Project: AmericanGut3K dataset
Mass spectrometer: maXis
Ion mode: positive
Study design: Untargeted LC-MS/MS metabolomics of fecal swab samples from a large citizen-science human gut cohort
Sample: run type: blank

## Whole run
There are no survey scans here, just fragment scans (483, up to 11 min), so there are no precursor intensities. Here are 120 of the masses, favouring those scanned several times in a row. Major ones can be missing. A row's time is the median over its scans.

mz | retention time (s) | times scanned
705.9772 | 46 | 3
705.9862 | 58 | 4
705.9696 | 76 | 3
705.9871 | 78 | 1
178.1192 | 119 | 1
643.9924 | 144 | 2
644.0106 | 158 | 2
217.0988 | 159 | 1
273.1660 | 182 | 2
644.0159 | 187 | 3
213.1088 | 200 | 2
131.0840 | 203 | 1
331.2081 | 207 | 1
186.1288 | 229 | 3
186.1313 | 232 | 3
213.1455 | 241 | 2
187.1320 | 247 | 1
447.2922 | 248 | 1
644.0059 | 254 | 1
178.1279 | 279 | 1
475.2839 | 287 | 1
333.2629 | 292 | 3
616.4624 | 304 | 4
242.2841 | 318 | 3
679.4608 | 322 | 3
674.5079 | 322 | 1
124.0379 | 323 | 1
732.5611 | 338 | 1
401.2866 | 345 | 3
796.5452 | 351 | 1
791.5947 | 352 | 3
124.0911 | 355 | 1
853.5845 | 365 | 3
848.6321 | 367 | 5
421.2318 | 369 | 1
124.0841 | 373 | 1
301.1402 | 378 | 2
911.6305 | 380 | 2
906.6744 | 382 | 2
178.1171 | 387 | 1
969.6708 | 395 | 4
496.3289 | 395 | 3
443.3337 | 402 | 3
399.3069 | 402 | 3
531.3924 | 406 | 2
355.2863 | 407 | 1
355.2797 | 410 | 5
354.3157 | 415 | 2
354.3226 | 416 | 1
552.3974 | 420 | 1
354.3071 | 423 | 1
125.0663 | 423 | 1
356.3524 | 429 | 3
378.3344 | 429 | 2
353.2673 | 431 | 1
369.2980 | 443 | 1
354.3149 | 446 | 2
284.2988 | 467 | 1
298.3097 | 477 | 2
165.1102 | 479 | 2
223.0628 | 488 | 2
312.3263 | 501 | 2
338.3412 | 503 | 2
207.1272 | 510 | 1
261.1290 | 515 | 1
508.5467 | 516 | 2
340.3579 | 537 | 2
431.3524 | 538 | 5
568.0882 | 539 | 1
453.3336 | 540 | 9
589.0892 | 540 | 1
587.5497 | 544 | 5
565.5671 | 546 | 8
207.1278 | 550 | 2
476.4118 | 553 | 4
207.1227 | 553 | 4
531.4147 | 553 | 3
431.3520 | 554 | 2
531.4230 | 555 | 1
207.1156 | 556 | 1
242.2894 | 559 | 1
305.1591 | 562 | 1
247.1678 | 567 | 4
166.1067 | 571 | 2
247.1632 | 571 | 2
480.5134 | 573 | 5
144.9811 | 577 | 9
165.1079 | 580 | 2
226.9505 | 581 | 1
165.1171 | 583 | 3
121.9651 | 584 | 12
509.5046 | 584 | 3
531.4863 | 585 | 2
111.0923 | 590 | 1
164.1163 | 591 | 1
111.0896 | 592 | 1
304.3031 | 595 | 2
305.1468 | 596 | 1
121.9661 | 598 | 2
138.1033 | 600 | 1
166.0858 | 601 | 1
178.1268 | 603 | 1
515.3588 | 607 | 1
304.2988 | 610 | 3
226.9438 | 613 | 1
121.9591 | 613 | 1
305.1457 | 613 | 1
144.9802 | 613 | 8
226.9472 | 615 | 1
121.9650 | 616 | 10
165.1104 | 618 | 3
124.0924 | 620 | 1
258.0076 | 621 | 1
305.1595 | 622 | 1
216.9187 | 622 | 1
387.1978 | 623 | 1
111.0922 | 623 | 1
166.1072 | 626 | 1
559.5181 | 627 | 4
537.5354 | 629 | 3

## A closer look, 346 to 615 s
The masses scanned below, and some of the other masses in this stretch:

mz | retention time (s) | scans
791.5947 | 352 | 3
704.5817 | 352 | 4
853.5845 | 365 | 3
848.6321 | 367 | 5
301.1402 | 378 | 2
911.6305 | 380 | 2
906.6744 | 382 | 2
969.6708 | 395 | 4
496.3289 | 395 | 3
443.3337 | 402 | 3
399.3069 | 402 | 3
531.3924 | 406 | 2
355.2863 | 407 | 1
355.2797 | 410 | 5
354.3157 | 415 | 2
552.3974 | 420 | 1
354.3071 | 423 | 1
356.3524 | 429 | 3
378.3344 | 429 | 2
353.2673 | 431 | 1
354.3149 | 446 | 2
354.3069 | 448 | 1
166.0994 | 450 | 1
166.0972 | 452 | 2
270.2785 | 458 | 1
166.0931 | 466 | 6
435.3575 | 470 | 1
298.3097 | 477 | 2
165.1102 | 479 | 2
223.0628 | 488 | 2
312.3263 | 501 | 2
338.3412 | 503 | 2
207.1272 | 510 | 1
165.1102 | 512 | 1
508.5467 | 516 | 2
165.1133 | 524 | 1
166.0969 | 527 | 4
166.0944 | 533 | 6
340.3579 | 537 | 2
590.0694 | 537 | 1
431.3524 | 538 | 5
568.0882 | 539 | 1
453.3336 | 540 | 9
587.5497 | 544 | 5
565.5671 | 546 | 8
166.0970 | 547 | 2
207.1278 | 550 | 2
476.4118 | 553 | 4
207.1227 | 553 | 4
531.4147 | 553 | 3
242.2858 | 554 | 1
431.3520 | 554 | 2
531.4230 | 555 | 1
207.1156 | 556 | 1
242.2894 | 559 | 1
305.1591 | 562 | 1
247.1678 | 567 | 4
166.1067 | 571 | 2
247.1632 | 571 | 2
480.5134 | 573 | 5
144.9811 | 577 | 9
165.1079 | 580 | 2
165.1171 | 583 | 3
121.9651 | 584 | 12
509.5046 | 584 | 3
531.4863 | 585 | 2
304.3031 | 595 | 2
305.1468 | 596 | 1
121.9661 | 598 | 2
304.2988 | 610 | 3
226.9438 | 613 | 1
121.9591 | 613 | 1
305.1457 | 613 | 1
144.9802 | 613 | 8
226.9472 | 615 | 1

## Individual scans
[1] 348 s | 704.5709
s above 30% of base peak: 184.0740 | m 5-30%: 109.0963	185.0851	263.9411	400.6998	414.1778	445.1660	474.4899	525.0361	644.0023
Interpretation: Tentative composition C38H79N3O6P+.
Peak assignments:
184.0740 C5H15NO4P+

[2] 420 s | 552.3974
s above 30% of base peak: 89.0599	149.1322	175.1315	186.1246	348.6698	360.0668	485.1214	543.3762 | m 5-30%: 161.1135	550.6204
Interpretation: Low-mass fragments fit 149.1322 C11H17+, 89.0599 C4H9O2+. Often a marker: 89.0599 (polyethylene glycol unit); isomers are possible. Formula: undetermined. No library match.

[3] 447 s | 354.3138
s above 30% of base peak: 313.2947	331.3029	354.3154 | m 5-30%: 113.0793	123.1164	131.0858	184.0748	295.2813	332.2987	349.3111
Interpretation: Low-mass fragments fit 131.0858 C10H11+, 123.1164 C9H15+. Formula: undetermined. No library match.

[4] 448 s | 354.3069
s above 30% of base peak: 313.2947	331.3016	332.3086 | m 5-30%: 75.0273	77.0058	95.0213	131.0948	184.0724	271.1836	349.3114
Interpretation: Formula: undetermined. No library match.

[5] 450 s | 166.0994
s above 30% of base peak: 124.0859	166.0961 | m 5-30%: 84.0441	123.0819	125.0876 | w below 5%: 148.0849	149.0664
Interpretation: Likely formula C8H11N3O ([M+H]+, ion C8H12N3O+).
Structure candidates for C8H11N3O [M+H]+, most likely first:
N-(2,4-diaminophenyl)acetamide, CC(=O)Nc1ccc(N)cc1N, p=6%
CC(=O)Nc1ccc(C)c(N)n1 (in silico), p=5%
CC(=O)Nc1nc(N)ccc1C (in silico), p=4%
CC(=O)Nc1cc(C)cc(N)n1 (in silico), p=4%
none of these, p=81%
Peak assignments:
84.0441 C4H6NO+ (loss of C4H6N2)
124.0859 C6H10N3+ (loss of C2H2O)
166.0961 precursor

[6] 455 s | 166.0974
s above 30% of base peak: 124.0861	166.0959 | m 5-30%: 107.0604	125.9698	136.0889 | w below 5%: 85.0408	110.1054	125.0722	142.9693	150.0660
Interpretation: Likely formula C8H11N3O ([M+H]+, ion C8H12N3O+). This scan alone may not settle the call.
Structure candidates for C8H11N3O [M+H]+, most likely first:
N-(2,5-dimethylpyrimidin-4-yl)acetamide, CC(=O)Nc1nc(C)ncc1C (in silico), p=7%
N-(4,6-dimethylpyrimidin-2-yl)acetamide, CC(=O)Nc1nc(C)cc(C)n1, p=4%
none of these, p=89%
Peak assignments:
107.0604 C6H7N2+ (loss of C2H5NO)
124.0861 C6H10N3+ (loss of C2H2O)
150.0660 C7H8N3O+ (loss of CH4)
166.0959 precursor

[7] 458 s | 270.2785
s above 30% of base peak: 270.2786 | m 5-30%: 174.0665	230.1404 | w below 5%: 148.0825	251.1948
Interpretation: Tentative composition C17H36NO+.

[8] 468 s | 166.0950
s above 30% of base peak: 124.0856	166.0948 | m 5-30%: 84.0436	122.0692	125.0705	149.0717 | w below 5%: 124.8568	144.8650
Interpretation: Low-mass fragments fit 84.0436 C4H6NO+. Often a marker: 84.0436 (glutamate or glutamine fragment); isomers are possible. Ranked ion formulas (unconfirmed): C6H13N3NaO+ 0.39. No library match.

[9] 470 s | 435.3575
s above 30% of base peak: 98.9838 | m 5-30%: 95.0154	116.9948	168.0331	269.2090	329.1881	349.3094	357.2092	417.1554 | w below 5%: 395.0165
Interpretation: The ion is C24H52O4P+. This scan alone may not settle the call.
Structure candidates for C24H51O4P [M+H]+, most likely first:
Tris(2-ethylhexyl)phosphate, CCCCC(CC)COP(=O)(OCC(CC)CCCC)OCC(CC)CCCC, p=26%
didodecyl hydrogen phosphate, CCCCCCCCCCCCOP(=O)(O)OCCCCCCCCCCCC, p=6%
tetracosyl dihydrogen phosphate, CCCCCCCCCCCCCCCCCCCCCCCCOP(=O)(O)O, p=5%
trioctyl phosphate, CCCCCCCCOP(=O)(OCCCCCCCC)OCCCCCCCC, p=4%
none of these, p=59%
Peak assignments:
98.9838 H4O4P+

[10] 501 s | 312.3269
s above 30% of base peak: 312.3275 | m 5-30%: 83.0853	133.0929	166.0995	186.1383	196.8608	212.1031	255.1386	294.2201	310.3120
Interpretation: The ion is C20H42NO+. This scan alone may not settle the call.

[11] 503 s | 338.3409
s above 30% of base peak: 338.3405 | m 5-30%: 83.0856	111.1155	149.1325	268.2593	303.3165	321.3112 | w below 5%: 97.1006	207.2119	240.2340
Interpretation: The ion is C22H44NO+. This scan alone may not settle the call.

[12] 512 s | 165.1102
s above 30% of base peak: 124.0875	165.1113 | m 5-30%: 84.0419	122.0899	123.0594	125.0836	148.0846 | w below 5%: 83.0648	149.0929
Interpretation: Tentative composition C6H14N4Na+. The call may need more than this one scan.
Peak assignments:
124.0875 C6H10N3+
148.0846 C6H11N3Na+ (loss of NH3)
165.1113 precursor

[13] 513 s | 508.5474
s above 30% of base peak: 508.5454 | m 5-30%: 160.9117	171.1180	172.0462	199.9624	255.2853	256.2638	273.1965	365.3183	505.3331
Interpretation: Tentative composition C34H70NO+. This scan alone may not settle the call.

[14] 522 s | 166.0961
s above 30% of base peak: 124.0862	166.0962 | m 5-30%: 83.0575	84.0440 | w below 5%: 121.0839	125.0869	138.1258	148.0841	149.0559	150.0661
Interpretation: Tentative composition C6H13N3NaO+. This scan alone may not settle the call.
Peak assignments:
83.0575 C2H8N2Na+ (loss of C4H5NO)
84.0440 C4H6NO+ (loss of C2H7N2Na)
124.0862 C6H10N3+
166.0962 precursor

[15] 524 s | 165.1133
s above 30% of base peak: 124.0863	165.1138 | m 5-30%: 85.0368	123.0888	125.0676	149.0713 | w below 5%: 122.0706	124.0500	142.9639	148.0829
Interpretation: Tentative composition C8H13N4+. This scan alone may not settle the call.
Peak assignments:
122.0706 C6H8N3+ (loss of C2H5N)
124.0863 C6H10N3+ (loss of C2H3N)
165.1138 precursor

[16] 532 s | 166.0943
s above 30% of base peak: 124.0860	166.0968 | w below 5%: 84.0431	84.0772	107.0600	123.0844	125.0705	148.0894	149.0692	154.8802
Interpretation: Low-mass fragments fit 124.0860 C6H10N3+. Ranked ion formulas (unconfirmed): C6H13N3NaO+ 0.10. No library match.

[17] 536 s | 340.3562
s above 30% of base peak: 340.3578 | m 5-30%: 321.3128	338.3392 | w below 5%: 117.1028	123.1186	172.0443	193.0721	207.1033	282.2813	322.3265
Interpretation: The ion is C22H46NO+. This scan alone may not settle the call.

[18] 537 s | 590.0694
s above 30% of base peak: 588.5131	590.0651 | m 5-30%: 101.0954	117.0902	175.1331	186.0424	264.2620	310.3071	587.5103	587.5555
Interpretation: Reads as inorganic or metal-containing ion. This scan alone may not settle the call.

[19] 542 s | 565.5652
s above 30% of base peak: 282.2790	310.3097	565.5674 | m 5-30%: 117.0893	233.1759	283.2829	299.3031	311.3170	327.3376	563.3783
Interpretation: [M+H]+ of C36H72N2O2; probably N-[2-(hexadecanoylamino)ethyl]octadecanamide, CCCCCCCCCCCCCCCCCC(=O)NCCNC(=O)CCCCCCCCCCCCCCC or a near isomer.
Peak assignments:
282.2790 C18H36NO+
299.3031 C18H39N2O+
310.3097 C20H40NO+
327.3376 C20H43N2O+
565.5674 precursor

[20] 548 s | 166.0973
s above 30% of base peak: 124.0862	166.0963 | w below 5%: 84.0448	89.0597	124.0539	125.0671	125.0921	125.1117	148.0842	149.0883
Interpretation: Likely formula C8H11N3O ([M+H]+, ion C8H12N3O+). This scan alone may not settle the call.
Structure candidates for C8H11N3O [M+H]+, most likely first:
N-(2,5-dimethylpyrimidin-4-yl)acetamide, CC(=O)Nc1nc(C)ncc1C (in silico), p=8%
CC(=O)Nc1cnc(C)nc1C (in silico), p=4%
CC(=O)Nc1nc(C)cnc1C (in silico), p=3%
none of these, p=85%
Peak assignments:
84.0448 C4H6NO+ (loss of C4H6N2)
124.0862 C6H10N3+ (loss of C2H2O)
166.0963 precursor

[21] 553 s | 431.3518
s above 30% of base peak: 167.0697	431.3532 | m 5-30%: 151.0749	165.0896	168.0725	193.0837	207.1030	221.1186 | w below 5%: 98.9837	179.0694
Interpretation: Tentative composition C28H47O3+.
Structure candidates for C28H46O3 [M+H]+, most likely first:
CC1=C(C)C2=C(CCC(C)(CCCC(C)CCCC(C)CCCC(C)C)O2)C(=O)C1=O, p=11%
CC(=CCC1=C(O)C(C)=C(C)C(=O)C1=O)CCCC(C)CCCC(C)CCCC(C)C, p=6%
Cc1c(O)cc2c(c1C)OC(C)(CCCC(C)CCCC(C)CCCC(C)C)CC2=O, p=5%
Cc1c(O)cc2c(c1C=O)OC(C)(CCCC(C)CCCC(C)CCCC(C)C)CC2, p=3%
none of these, p=75%
Peak assignments:
151.0749 C9H11O2+
165.0896 C10H13O2+
167.0697 C9H11O3+
179.0694 C10H11O3+
431.3532 precursor

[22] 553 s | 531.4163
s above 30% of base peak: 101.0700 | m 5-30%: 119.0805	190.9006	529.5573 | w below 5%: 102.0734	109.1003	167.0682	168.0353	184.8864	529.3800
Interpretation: Tentative composition C32H55N2O4+.
Structure candidates for C32H54N2O4 [M+H]+, most likely first:
CC(C)CCCC(C)C1CCC2C3CC=C4CC(O)CC(OC(=O)C(N)CCC(N)=O)C4(C)C3CCC12C, p=14%
none of these, p=86%
Peak assignments:
101.0700 C4H9N2O+
109.1003 C8H13+
119.0805 C4H11N2O2+

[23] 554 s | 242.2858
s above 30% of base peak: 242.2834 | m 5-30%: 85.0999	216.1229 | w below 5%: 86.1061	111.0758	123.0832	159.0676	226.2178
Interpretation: The ion is C16H36N+. This scan alone may not settle the call.

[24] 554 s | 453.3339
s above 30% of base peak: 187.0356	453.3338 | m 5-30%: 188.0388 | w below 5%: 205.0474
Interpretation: Tentative composition C28H46NaO3+.
Structure candidates for C28H46O3 [M+Na]+, most likely first:
Cc1c(O)cc2c(c1C=O)OC(C)(CCCC(C)CCCC(C)CCCC(C)C)CC2, p=11%
Cc1cc(O)c(C=O)c2c1OC(C)(CCCC(C)CCCC(C)CCCC(C)C)CC2, p=10%
CC(=O)c1c(O)ccc2c1OC(C)(CCCC(C)CCCC(C)CCCC(C)C)CC2, p=6%
CC(=O)c1cc2c(cc1O)OC(C)(CCCC(C)CCCC(C)CCCC(C)C)CC2, p=4%
none of these, p=69%
Peak assignments:
187.0356 C9H8NaO3+
453.3338 precursor

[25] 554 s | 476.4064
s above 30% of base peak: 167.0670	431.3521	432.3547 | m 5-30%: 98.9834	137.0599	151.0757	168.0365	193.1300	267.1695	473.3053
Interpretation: Tentative composition C30H54NO3+. This scan alone may not settle the call.
Peak assignments:
137.0599 C8H9O2+
151.0757 C9H11O2+
431.3521 C28H47O3+ (loss of C2H7N)

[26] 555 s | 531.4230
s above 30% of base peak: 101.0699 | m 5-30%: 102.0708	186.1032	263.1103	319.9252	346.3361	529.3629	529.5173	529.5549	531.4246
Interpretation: Low-mass fragments fit 101.0699 C4H9N2O+. Formula: undetermined. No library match.

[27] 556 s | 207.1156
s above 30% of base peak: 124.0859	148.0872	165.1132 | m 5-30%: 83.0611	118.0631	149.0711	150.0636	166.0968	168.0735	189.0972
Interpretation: Formula: undetermined. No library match.

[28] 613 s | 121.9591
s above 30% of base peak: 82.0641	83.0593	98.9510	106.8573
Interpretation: Reads as inorganic or metal-containing ion. This scan alone may not settle the call.

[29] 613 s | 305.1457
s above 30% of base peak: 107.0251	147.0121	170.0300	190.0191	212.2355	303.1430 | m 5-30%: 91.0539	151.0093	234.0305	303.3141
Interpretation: Low-mass fragments fit 91.0539 C7H7+. Often a marker: 91.0539 (benzyl or tropylium); isomers are possible. Formula: undetermined. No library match.

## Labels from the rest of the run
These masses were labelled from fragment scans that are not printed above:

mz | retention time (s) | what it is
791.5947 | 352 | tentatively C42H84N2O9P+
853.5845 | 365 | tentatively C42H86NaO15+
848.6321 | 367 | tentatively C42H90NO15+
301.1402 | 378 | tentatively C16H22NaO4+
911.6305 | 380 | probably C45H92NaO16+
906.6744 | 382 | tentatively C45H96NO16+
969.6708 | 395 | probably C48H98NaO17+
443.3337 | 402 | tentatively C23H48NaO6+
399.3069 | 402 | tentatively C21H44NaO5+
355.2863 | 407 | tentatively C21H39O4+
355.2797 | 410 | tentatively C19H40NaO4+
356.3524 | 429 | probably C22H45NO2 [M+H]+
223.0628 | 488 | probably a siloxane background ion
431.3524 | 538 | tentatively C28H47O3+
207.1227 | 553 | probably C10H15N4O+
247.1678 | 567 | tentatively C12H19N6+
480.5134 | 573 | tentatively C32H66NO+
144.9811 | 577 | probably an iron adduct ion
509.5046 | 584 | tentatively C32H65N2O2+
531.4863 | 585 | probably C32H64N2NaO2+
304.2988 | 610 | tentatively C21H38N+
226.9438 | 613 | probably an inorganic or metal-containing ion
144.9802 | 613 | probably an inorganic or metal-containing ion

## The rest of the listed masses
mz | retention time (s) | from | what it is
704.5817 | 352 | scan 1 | tentatively C38H79N3O6P+
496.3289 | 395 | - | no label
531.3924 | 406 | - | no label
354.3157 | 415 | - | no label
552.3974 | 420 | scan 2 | no label
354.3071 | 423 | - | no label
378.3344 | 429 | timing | probably [M+Na]+ of the molecule that gives 356.3524 (C22H45NO2)
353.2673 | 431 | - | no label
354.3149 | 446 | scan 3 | no label
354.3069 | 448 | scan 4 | no label
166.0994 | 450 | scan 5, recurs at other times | probably C8H11N3O [M+H]+ (perhaps background, or a peak's tail)
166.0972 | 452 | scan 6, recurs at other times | probably C8H11N3O [M+H]+ (perhaps background, or a peak's tail)
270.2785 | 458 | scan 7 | tentatively C17H36NO+
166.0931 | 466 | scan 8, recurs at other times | no label (perhaps background, or a peak's tail)
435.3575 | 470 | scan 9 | probably C24H52O4P+
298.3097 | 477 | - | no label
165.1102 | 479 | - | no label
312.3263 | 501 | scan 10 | probably C20H42NO+
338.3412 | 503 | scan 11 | probably C22H44NO+
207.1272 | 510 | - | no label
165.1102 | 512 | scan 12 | tentatively C6H14N4Na+
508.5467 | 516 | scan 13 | tentatively C34H70NO+
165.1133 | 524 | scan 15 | tentatively C8H13N4+
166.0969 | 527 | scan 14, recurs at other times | tentatively C6H13N3NaO+ (perhaps background, or a peak's tail)
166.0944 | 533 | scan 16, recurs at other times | no label (perhaps background, or a peak's tail)
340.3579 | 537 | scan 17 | probably C22H46NO+
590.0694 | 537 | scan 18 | probably an inorganic or metal-containing ion
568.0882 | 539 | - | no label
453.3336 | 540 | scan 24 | tentatively C28H46NaO3+
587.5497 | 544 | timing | probably [M+Na]+ of the molecule that gives 565.5671 (likely N-[2-(hexadecanoylamino)ethyl]octadecanamide or an isomer), usually a lab contaminant
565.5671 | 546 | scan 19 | likely N-[2-(hexadecanoylamino)ethyl]octadecanamide or an isomer, C36H72N2O2 [M+H]+, usually a lab contaminant
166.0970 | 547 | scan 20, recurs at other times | probably C8H11N3O [M+H]+ (perhaps background, or a peak's tail)
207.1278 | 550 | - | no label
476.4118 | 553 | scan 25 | tentatively C30H54NO3+
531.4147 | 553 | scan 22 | tentatively C32H55N2O4+
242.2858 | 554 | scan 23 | probably C16H36N+
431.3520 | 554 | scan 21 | tentatively C28H47O3+
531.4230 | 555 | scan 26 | no label
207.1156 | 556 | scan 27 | no label
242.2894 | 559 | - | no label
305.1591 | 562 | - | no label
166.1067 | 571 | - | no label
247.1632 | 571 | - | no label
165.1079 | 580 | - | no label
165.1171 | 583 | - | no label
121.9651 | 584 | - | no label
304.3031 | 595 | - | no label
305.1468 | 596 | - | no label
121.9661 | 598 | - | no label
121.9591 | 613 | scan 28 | probably an inorganic or metal-containing ion
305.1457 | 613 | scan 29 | no label
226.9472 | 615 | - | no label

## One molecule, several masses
- At 429 s, 2 masses probably come from one molecule, C22H45NO2: 356.3524 [M+H]+ and 378.3344 [M+Na]+.
- At 546 s, 2 masses probably come from one molecule, likely N-[2-(hexadecanoylamino)ethyl]octadecanamide or an isomer (C36H72N2O2), usually a lab contaminant: 565.5671 [M+H]+ and 587.5497 [M+Na]+.